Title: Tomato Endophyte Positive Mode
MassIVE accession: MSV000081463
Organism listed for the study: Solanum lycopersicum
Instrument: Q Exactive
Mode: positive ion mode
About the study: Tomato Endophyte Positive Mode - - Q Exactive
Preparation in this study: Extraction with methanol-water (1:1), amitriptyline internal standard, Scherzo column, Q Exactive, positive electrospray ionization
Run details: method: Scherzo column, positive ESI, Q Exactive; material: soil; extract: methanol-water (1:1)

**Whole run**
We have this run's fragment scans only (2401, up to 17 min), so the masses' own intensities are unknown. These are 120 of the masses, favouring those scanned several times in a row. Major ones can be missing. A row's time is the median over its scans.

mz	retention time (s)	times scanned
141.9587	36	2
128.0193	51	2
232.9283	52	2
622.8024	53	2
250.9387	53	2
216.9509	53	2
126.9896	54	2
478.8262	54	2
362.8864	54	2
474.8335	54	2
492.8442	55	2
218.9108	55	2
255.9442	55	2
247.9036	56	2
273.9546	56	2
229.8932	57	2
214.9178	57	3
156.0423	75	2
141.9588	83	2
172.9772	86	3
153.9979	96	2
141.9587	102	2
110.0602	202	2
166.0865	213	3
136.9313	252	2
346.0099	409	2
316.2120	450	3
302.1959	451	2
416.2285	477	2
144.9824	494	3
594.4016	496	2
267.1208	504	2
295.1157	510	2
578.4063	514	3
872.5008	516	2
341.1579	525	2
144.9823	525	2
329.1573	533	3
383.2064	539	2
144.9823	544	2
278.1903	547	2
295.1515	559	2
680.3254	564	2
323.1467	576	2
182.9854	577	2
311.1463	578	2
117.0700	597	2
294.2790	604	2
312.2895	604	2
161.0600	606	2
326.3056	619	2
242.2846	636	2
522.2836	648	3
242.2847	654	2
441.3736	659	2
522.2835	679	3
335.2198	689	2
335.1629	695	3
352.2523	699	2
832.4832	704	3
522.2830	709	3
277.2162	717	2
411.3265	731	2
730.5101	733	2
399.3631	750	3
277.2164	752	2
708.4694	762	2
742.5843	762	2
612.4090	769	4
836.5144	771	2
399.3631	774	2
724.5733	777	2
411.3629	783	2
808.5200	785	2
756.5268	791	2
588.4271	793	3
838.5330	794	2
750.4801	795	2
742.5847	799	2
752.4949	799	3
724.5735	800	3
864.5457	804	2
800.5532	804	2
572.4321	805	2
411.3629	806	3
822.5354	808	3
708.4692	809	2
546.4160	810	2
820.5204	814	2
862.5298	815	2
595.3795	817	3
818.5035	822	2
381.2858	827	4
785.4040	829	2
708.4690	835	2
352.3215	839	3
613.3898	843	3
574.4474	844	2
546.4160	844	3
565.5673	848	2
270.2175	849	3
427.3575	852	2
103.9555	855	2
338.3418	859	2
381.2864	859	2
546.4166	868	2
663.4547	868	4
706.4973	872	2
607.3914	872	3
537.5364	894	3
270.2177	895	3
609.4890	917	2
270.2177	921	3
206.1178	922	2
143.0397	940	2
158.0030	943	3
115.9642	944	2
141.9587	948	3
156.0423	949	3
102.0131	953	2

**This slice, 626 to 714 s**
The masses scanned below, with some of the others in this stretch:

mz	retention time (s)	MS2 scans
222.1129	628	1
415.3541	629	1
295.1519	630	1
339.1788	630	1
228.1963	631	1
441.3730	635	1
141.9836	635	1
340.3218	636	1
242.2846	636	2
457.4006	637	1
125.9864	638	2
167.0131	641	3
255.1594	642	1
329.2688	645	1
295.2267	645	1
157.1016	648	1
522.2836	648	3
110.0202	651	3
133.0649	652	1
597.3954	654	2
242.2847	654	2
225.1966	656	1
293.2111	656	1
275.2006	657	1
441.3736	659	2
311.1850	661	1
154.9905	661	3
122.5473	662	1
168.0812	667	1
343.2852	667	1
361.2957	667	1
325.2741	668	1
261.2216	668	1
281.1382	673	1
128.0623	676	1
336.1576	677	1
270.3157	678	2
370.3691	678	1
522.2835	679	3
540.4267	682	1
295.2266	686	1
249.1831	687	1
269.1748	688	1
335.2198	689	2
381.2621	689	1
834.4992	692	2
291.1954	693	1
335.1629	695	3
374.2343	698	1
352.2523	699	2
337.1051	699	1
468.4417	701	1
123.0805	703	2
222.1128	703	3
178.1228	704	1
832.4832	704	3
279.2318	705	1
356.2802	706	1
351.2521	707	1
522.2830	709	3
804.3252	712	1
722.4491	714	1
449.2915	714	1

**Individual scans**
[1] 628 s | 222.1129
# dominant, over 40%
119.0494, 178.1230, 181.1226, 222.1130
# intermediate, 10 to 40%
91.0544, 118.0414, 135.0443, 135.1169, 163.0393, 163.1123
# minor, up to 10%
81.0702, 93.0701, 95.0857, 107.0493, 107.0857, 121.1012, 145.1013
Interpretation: Composition C12H16NO3+; not identified further. (p = 0.97).
Peaks:
  222.1130: C12H16NO3+ (precursor)
  178.1230: C11H16NO+ (CO2 lost)
  163.1123: C11H15O+ (CHNO2 lost)
  163.0393: C9H7O3+ (C3H9N lost)
  135.1169: C10H15+ (C2HNO3 lost)
  135.0443: C8H7O2+ (C4H9NO lost)
  121.1012: C9H13+
  119.0494: C8H7O+
  118.0414: C8H6O+•
  107.0857: C8H11+
  107.0493: C7H7O+
  95.0857: C7H11+
  91.0544: C7H7+

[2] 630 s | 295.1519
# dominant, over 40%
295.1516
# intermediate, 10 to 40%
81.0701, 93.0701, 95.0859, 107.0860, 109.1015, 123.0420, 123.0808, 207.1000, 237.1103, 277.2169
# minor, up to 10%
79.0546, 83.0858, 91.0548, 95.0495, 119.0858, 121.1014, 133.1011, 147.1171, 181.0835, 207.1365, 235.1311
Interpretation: Composition C14H24NaO5+; not identified further. Another ion of the same compound would help confirm this. (p = 0.96).
Peaks:
  295.1516: C14H24NaO5+ (precursor)
  237.1103: C11H18NaO4+ (C3H6O lost)
  235.1311: C12H20NaO3+ (C2H4O2 lost)
  207.1365: C11H20NaO2+ (C3H4O3 lost)
  207.1000: C10H16NaO3+ (C4H8O2 lost)
  181.0835: C8H14NaO3+
  147.1171: C11H15+
  133.1011: C10H13+
  123.0808: C8H11O+
  123.0420: C5H8NaO2+
  121.1014: C9H13+
  119.0858: C9H11+
  109.1015: C8H13+
  107.0860: C8H11+
  95.0859: C7H11+
  95.0495: C6H7O+
  93.0701: C7H9+
  91.0548: C7H7+
  83.0858: C6H11+
  81.0701: C6H9+
  79.0546: C6H7+

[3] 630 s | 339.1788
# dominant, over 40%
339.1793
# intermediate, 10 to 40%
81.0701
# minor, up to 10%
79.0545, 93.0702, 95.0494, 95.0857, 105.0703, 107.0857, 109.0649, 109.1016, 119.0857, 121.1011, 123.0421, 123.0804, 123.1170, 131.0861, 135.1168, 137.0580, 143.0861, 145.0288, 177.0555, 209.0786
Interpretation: Low-mass fragments fit 143.0861 C11H11+, 135.1168 C10H15+, 131.0861 C10H11+, 123.1170 C9H15+, 121.1011 C9H13+, 119.0857 C9H11+, 109.1016 C8H13+, 107.0857 C8H11+, 105.0703 C8H9+, 95.0857 C7H11+, 93.0702 C7H9+, 81.0701 C6H9+, 79.0545 C6H7+. Ranked ion formulas (unconfirmed): C16H26F3O4+, score 0.15. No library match. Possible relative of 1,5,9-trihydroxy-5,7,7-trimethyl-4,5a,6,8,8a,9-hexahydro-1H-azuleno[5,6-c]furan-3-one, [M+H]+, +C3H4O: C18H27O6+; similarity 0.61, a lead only.

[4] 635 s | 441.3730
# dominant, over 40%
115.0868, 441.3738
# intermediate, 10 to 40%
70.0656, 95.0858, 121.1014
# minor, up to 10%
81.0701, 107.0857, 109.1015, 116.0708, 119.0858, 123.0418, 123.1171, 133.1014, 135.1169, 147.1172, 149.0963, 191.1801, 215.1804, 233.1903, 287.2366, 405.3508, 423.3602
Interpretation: Low-mass fragments fit 147.1172 C11H15+, 135.1169 C10H15+, 133.1014 C10H13+, 123.1171 C9H15+, 121.1014 C9H13+, 119.0858 C9H11+, 116.0708 C5H10NO2+, 115.0868 C5H11N2O+, 109.1015 C8H13+, 107.0857 C8H11+, 95.0858 C7H11+, 81.0701 C6H9+, 70.0656 C4H8N+. Commonly read as 70.0656 (proline immonium), though other structures fit. No confident formula. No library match.

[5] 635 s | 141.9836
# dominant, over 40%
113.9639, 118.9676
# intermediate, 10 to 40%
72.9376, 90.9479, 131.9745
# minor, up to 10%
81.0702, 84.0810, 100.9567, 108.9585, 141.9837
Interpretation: Likely inorganic or metal-containing ion. (p = 0.80)

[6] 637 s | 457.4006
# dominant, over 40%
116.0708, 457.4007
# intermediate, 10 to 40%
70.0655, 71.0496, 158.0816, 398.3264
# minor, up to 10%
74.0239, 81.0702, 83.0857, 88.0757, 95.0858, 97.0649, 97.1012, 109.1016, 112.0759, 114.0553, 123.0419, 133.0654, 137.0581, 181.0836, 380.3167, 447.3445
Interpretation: Neutral losses: C3H9N to 398.3264. Low-mass fragments fit 116.0708 C5H10NO2+, 95.0858 C7H11+, 88.0757 C4H10NO+, 83.0857 C6H11+, 81.0702 C6H9+, 74.0239 C2H4NO2+, 71.0496 C4H7O+, 70.0655 C4H8N+. Commonly read as 70.0655 (proline immonium), though other structures fit. Ranked ion formulas (unconfirmed): C26H53N2O4+, score 0.43. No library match.

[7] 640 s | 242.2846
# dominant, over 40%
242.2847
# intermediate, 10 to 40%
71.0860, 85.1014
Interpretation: Composition C16H36N+; not identified further. (p = 1.00). Likely class: Organonitrogen compounds.
Peaks:
  242.2847: C16H36N+ (precursor)
  85.1014: C6H13+
  71.0860: C5H11+

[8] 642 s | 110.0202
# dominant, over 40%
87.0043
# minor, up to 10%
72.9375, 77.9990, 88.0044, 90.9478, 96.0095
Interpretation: Likely inorganic or metal-containing ion. (p = 0.92)

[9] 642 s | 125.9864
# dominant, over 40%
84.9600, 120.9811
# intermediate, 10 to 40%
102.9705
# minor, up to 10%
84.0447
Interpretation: Probably not a sample metabolite as such: calcium adduct ion, CaC3H4NO2+. (p = 0.65)

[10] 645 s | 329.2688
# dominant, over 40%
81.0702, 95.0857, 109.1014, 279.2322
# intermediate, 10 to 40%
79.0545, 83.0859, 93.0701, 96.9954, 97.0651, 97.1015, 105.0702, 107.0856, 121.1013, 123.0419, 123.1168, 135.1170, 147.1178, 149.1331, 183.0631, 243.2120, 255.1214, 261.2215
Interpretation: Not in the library, but it fragments like 8-hydroxy-8-(3-octyloxiran-2-yl)octanoic acid (CCCCCCCCC1OC1C(O)CCCCCCC(=O)O) offset by +14.0157 = +CH2. (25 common, 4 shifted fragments) So [M+H]+ of C19H36O4. Reads as one more CH2 (methylated form or homolog). The scaffold is a hypothesis.
Peaks:
  279.2322: C18H31O2+
  261.2215: C18H29O+
  243.2120: C18H27+
  149.1331: C11H17+
  147.1178: C11H15+
  135.1170: C10H15+
  123.1168: C9H15+
  121.1013: C9H13+
  109.1014: C8H13+
  107.0856: C8H11+
  105.0702: C8H9+
  97.1015: C7H13+
  97.0651: C6H9O+
  95.0857: C7H11+
  93.0701: C7H9+
  83.0859: C6H11+
  81.0702: C6H9+
  79.0545: C6H7+

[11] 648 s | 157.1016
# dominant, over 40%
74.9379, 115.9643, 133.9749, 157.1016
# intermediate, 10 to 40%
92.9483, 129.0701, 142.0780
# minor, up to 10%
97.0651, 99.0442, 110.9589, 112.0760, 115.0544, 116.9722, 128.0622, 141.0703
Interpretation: Tentative composition C12H13+. Much of the strong signal is not assigned to this ion.

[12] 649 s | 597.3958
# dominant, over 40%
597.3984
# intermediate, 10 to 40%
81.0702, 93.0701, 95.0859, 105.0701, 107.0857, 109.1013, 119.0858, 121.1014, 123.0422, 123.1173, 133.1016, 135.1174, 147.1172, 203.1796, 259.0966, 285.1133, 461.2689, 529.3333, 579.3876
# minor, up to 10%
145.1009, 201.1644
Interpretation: Tentative composition C40H53O4+. (p = 0.78).
Peaks:
  597.3984: C40H53O4+ (precursor)
  579.3876: C40H51O3+ (H2O lost)
  529.3333: C35H45O4+ (C5H8 lost)
  461.2689: C30H37O4+
  285.1133: C17H17O4+
  259.0966: C15H15O4+
  203.1796: C15H23+
  201.1644: C15H21+
  147.1172: C11H15+
  145.1009: C11H13+
  135.1174: C10H15+
  133.1016: C10H13+
  123.1173: C9H15+
  121.1014: C9H13+
  119.0858: C9H11+
  109.1013: C8H13+
  107.0857: C8H11+
  105.0701: C8H9+
  95.0859: C7H11+
  93.0701: C7H9+
  81.0702: C6H9+

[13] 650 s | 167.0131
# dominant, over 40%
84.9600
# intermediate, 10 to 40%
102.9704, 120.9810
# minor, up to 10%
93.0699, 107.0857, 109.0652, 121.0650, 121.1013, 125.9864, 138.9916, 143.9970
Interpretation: Likely inorganic or metal-containing ion. (p = 0.80)

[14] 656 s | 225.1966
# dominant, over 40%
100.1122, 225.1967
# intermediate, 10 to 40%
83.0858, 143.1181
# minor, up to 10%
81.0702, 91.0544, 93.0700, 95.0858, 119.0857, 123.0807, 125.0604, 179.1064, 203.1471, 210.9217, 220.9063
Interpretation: Tentatively Dicyclohexylurea, O=C(NC1CCCCC1)NC1CCCCC1 (C13H24N2O, [M+H]+). (p = 0.69).
Ranked candidates for C13H24N2O [M+H]+:
  Dicyclohexylurea, O=C(NC1CCCCC1)NC1CCCCC1, p=0.69
  other, p=0.31
Peaks:
  225.1967: C13H25N2O+ (precursor)
  143.1181: C7H15N2O+ (C6H10 lost)
  100.1122: C6H14N+
  83.0858: C6H11+

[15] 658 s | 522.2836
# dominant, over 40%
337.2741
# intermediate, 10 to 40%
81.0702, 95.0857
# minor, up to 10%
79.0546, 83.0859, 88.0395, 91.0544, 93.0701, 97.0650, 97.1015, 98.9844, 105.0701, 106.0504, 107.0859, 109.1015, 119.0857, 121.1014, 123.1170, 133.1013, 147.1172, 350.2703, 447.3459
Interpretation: Composition C24H45NO9P+; not identified further. (p = 0.99). Likely class: Glycerophospholipids.
Peaks:
  337.2741: C21H37O3+
  123.1170: C9H15+
  121.1014: C9H13+
  109.1015: C8H13+
  107.0859: C8H11+
  106.0504: C3H8NO3+
  98.9844: H4O4P+
  95.0857: C7H11+
  93.0701: C7H9+
  88.0395: C3H6NO2+
  83.0859: C6H11+
  81.0702: C6H9+
  79.0546: C6H7+

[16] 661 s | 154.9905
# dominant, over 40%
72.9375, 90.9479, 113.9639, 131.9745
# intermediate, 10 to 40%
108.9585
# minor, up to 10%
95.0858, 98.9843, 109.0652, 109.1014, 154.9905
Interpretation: Likely inorganic or metal-containing ion. (p = 0.80)

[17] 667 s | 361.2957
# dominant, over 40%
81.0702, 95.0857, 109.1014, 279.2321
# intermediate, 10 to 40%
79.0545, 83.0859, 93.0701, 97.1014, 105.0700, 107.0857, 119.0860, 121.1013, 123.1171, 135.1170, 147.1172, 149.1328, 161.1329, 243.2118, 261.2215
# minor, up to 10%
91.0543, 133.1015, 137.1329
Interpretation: C20H41O5+; most likely C20H40O5 as [M+H]+. No structure assigned. (p = 0.99).
Peaks:
  279.2321: C18H31O2+
  261.2215: C18H29O+
  243.2118: C18H27+
  161.1329: C12H17+
  149.1328: C11H17+
  147.1172: C11H15+
  137.1329: C10H17+
  135.1170: C10H15+
  133.1015: C10H13+
  123.1171: C9H15+
  121.1013: C9H13+
  119.0860: C9H11+
  109.1014: C8H13+
  107.0857: C8H11+
  105.0700: C8H9+
  97.1014: C7H13+
  95.0857: C7H11+
  93.0701: C7H9+
  91.0543: C7H7+
  83.0859: C6H11+
  81.0702: C6H9+
  79.0545: C6H7+

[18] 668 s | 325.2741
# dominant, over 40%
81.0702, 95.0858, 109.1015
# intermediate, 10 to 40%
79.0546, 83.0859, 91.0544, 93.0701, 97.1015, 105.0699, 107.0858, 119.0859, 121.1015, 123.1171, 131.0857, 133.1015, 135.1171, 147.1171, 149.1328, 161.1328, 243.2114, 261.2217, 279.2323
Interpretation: Comes out with scan 17, and the two masses fit one molecule, C20H40O5, as [M+H]+ there and [M+H-2H2O]+ here. So this ion is probably C20H37O3+.
Peaks:
  279.2323: C18H31O2+ (C2H6O lost)
  261.2217: C18H29O+
  243.2114: C18H27+
  161.1328: C12H17+
  149.1328: C11H17+
  147.1171: C11H15+
  135.1171: C10H15+
  133.1015: C10H13+
  131.0857: C10H11+
  123.1171: C9H15+
  121.1015: C9H13+
  119.0859: C9H11+
  109.1015: C8H13+
  107.0858: C8H11+
  105.0699: C8H9+
  97.1015: C7H13+
  95.0858: C7H11+
  93.0701: C7H9+
  91.0544: C7H7+
  83.0859: C6H11+
  81.0702: C6H9+
  79.0546: C6H7+

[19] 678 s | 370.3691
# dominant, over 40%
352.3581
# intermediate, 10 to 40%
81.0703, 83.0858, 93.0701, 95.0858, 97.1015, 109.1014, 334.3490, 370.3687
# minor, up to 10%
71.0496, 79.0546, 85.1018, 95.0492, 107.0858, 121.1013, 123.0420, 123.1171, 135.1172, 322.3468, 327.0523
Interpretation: [M+H]+ of C23H47NO2; a weak lead is 3-hydroxyoctadecanoyl amylamine, CCCCCCCCCCCCCCCC(O)CC(=O)NCCCCC or something close to it. (p = 0.51).
Peaks:
  370.3687: C23H48NO2+ (precursor)
  352.3581: C23H46NO+ (H2O lost)
  334.3490: C23H44N+ (2 H2O lost)
  322.3468: C22H44N+ (CH4O2 lost)
  135.1172: C10H15+
  123.1171: C9H15+
  121.1013: C9H13+
  109.1014: C8H13+
  107.0858: C8H11+
  97.1015: C7H13+
  95.0858: C7H11+
  93.0701: C7H9+
  83.0858: C6H11+
  81.0703: C6H9+

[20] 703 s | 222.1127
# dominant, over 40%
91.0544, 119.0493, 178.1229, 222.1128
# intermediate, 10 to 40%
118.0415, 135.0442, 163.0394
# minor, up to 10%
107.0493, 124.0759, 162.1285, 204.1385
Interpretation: Composition C12H16NO3+; not identified further. (p = 1.00).
Peaks:
  222.1128: C12H16NO3+ (precursor)
  178.1229: C11H16NO+ (CO2 lost)
  163.0394: C9H7O3+ (C3H9N lost)
  135.0442: C8H7O2+ (C4H9NO lost)
  119.0493: C8H7O+
  118.0415: C8H6O+•
  107.0493: C7H7O+
  91.0544: C7H7+

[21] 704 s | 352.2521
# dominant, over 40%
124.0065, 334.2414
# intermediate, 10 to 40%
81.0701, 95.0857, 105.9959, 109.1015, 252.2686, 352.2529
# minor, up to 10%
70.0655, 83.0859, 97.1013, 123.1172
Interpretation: C17H38NO4S+; most likely C17H37NO4S as [M+H]+. No structure assigned. (p = 0.99).
Peaks:
  352.2529: C17H38NO4S+ (precursor)
  334.2414: C17H36NO3S+ (H2O lost)
  252.2686: C17H34N+
  124.0065: C2H6NO3S+
  123.1172: C9H15+
  109.1015: C8H13+
  105.9959: C2H4NO2S+
  97.1013: C7H13+
  95.0857: C7H11+
  83.0859: C6H11+
  81.0701: C6H9+
  70.0655: C4H8N+

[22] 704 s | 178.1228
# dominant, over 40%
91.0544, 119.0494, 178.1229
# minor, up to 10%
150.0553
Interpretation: Composition C11H16NO+; not identified further. (p = 1.00).
Ranked candidates for C11H16NO [M]+:
  [(E)-2-(4-hydroxyphenyl)ethenyl]-trimethylazanium, C[N+](C)(C)C=Cc1ccc(O)cc1, p=0.12
  trimethyl(phenacyl)azanium, C[N+](C)(C)CC(=O)c1ccccc1, p=0.10
  trimethyl-(4-methylbenzoyl)azanium, Cc1ccc(C(=O)[N+](C)(C)C)cc1, p=0.06
  (2-formylphenyl)methyl-trimethylazanium, C[N+](C)(C)Cc1ccccc1C=O, p=0.05
  other, p=0.67
Peaks:
  178.1229: C11H16NO+ (precursor)
  119.0494: C8H7O+ (C3H9N lost)
  91.0544: C7H7+ (C4H9NO lost)

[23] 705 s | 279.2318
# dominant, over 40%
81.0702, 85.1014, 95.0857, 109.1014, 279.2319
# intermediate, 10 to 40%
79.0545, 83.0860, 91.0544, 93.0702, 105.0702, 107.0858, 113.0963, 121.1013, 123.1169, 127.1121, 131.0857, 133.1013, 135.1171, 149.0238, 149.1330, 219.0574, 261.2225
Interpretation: Composition C18H31O2+; not identified further. (p = 1.00).
Peaks:
  279.2319: C18H31O2+ (precursor)
  261.2225: C18H29O+ (H2O lost)
  149.1330: C11H17+
  135.1171: C10H15+
  133.1013: C10H13+
  131.0857: C10H11+
  127.1121: C8H15O+
  123.1169: C9H15+
  121.1013: C9H13+
  113.0963: C7H13O+
  109.1014: C8H13+
  107.0858: C8H11+
  105.0702: C8H9+
  95.0857: C7H11+
  93.0702: C7H9+
  91.0544: C7H7+
  85.1014: C6H13+
  83.0860: C6H11+
  81.0702: C6H9+
  79.0545: C6H7+

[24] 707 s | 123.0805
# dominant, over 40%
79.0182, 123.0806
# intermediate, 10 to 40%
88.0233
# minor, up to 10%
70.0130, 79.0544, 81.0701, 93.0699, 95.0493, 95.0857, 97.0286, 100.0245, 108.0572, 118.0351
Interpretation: C8H11O+; most likely C8H10O as [M+H]+. No structure assigned. (p = 0.99).
Ranked candidates for C8H10O [M+H]+:
  4-Ethylphenol, CCc1ccc(O)cc1, p=0.13
  1-Phenylethanol, CC(O)c1ccccc1, p=0.05
  2-Methylbenzyl alcohol, Cc1ccccc1CO, p=0.04
  2,6-Xylenol, Cc1cccc(C)c1O, p=0.03
  other, p=0.75
Peaks:
  123.0806: C8H11O+ (precursor)
  95.0857: C7H11+ (CO lost)
  81.0701: C6H9+ (C2H2O lost)
  79.0182: C5H3O+ (C3H8 lost)

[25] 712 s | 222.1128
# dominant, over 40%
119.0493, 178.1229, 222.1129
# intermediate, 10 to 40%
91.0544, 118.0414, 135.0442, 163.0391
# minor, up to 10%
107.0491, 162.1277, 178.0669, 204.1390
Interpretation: Composition C12H16NO3+; not identified further. (p = 1.00).
Peaks:
  222.1129: C12H16NO3+ (precursor)
  178.1229: C11H16NO+ (CO2 lost)
  163.0391: C9H7O3+ (C3H9N lost)
  135.0442: C8H7O2+ (C4H9NO lost)
  119.0493: C8H7O+
  118.0414: C8H6O+•
  107.0491: C7H7O+
  91.0544: C7H7+

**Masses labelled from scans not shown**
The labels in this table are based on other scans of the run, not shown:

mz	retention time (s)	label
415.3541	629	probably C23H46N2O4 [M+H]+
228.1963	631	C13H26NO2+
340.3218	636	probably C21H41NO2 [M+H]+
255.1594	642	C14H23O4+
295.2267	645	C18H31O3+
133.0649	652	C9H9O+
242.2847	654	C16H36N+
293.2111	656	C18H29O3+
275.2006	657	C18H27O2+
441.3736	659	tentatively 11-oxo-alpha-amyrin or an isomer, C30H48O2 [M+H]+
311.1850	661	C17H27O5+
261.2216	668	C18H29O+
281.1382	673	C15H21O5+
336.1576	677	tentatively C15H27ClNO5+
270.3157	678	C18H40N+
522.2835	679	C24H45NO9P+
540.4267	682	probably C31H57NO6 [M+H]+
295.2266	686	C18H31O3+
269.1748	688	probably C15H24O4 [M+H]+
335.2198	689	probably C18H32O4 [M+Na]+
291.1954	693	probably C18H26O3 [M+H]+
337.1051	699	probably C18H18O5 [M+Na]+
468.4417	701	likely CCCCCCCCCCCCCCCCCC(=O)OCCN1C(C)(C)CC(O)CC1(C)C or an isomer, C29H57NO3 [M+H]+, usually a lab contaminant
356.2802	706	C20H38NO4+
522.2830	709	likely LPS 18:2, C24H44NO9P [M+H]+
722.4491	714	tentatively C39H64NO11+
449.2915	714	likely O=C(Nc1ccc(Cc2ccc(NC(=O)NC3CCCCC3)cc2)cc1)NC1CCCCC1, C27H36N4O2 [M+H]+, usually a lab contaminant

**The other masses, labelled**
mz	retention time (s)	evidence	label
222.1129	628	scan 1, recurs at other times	C12H16NO3+ (perhaps background, or a peak's tail)
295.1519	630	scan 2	probably C14H24NaO5+
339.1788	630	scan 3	not assigned
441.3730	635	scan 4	not assigned
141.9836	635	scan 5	probably an inorganic or metal-containing ion
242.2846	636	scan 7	C16H36N+
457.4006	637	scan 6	not assigned
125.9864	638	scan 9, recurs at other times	probably a calcium adduct ion (perhaps background, or a peak's tail)
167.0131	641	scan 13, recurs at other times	probably an inorganic or metal-containing ion (perhaps background, or a peak's tail)
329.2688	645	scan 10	probably C19H36O4 [M+H]+
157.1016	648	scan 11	tentatively C12H13+ (the spectrum may be mixed)
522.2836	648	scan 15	C24H45NO9P+
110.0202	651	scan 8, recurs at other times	probably an inorganic or metal-containing ion (perhaps background, or a peak's tail)
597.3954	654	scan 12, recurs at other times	tentatively C40H53O4+ (perhaps background, or a peak's tail)
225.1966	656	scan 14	tentatively Dicyclohexylurea, C13H24N2O [M+H]+, usually a lab contaminant
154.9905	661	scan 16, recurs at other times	probably an inorganic or metal-containing ion (perhaps background, or a peak's tail)
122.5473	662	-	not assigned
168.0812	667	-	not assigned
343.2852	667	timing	probably [M+H-H2O]+ of the molecule that gives 361.2957 (C20H40O5)
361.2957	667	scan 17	probably C20H40O5 [M+H]+
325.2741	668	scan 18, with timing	probably [M+H-2H2O]+ of the molecule that gives 361.2957 (C20H40O5)
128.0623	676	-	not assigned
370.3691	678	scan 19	tentatively 3-hydroxyoctadecanoyl amylamine or an isomer, C23H47NO2 [M+H]+
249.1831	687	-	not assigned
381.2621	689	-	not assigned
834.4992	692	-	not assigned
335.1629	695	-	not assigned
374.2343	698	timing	probably [M+Na]+ of the molecule that gives 352.2523 (C17H37NO4S)
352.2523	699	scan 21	probably C17H37NO4S [M+H]+
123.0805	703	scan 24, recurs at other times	probably C8H10O [M+H]+ (perhaps background, or a peak's tail)
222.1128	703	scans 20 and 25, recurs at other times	C12H16NO3+ (perhaps background, or a peak's tail)
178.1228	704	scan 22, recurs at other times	C11H16NO+ (perhaps background, or a peak's tail)
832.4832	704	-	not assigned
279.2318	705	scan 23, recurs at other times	C18H31O2+ (perhaps background, or a peak's tail)
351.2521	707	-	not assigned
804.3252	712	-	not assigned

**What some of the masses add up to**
- At 667 s, 3 masses probably come from one molecule, C20H40O5: 361.2957 [M+H]+, 343.2852 [M+H-H2O]+ and 325.2741 [M+H-2H2O]+.
- At 699 s, 2 masses probably come from one molecule, C17H37NO4S: 352.2523 [M+H]+ and 374.2343 [M+Na]+.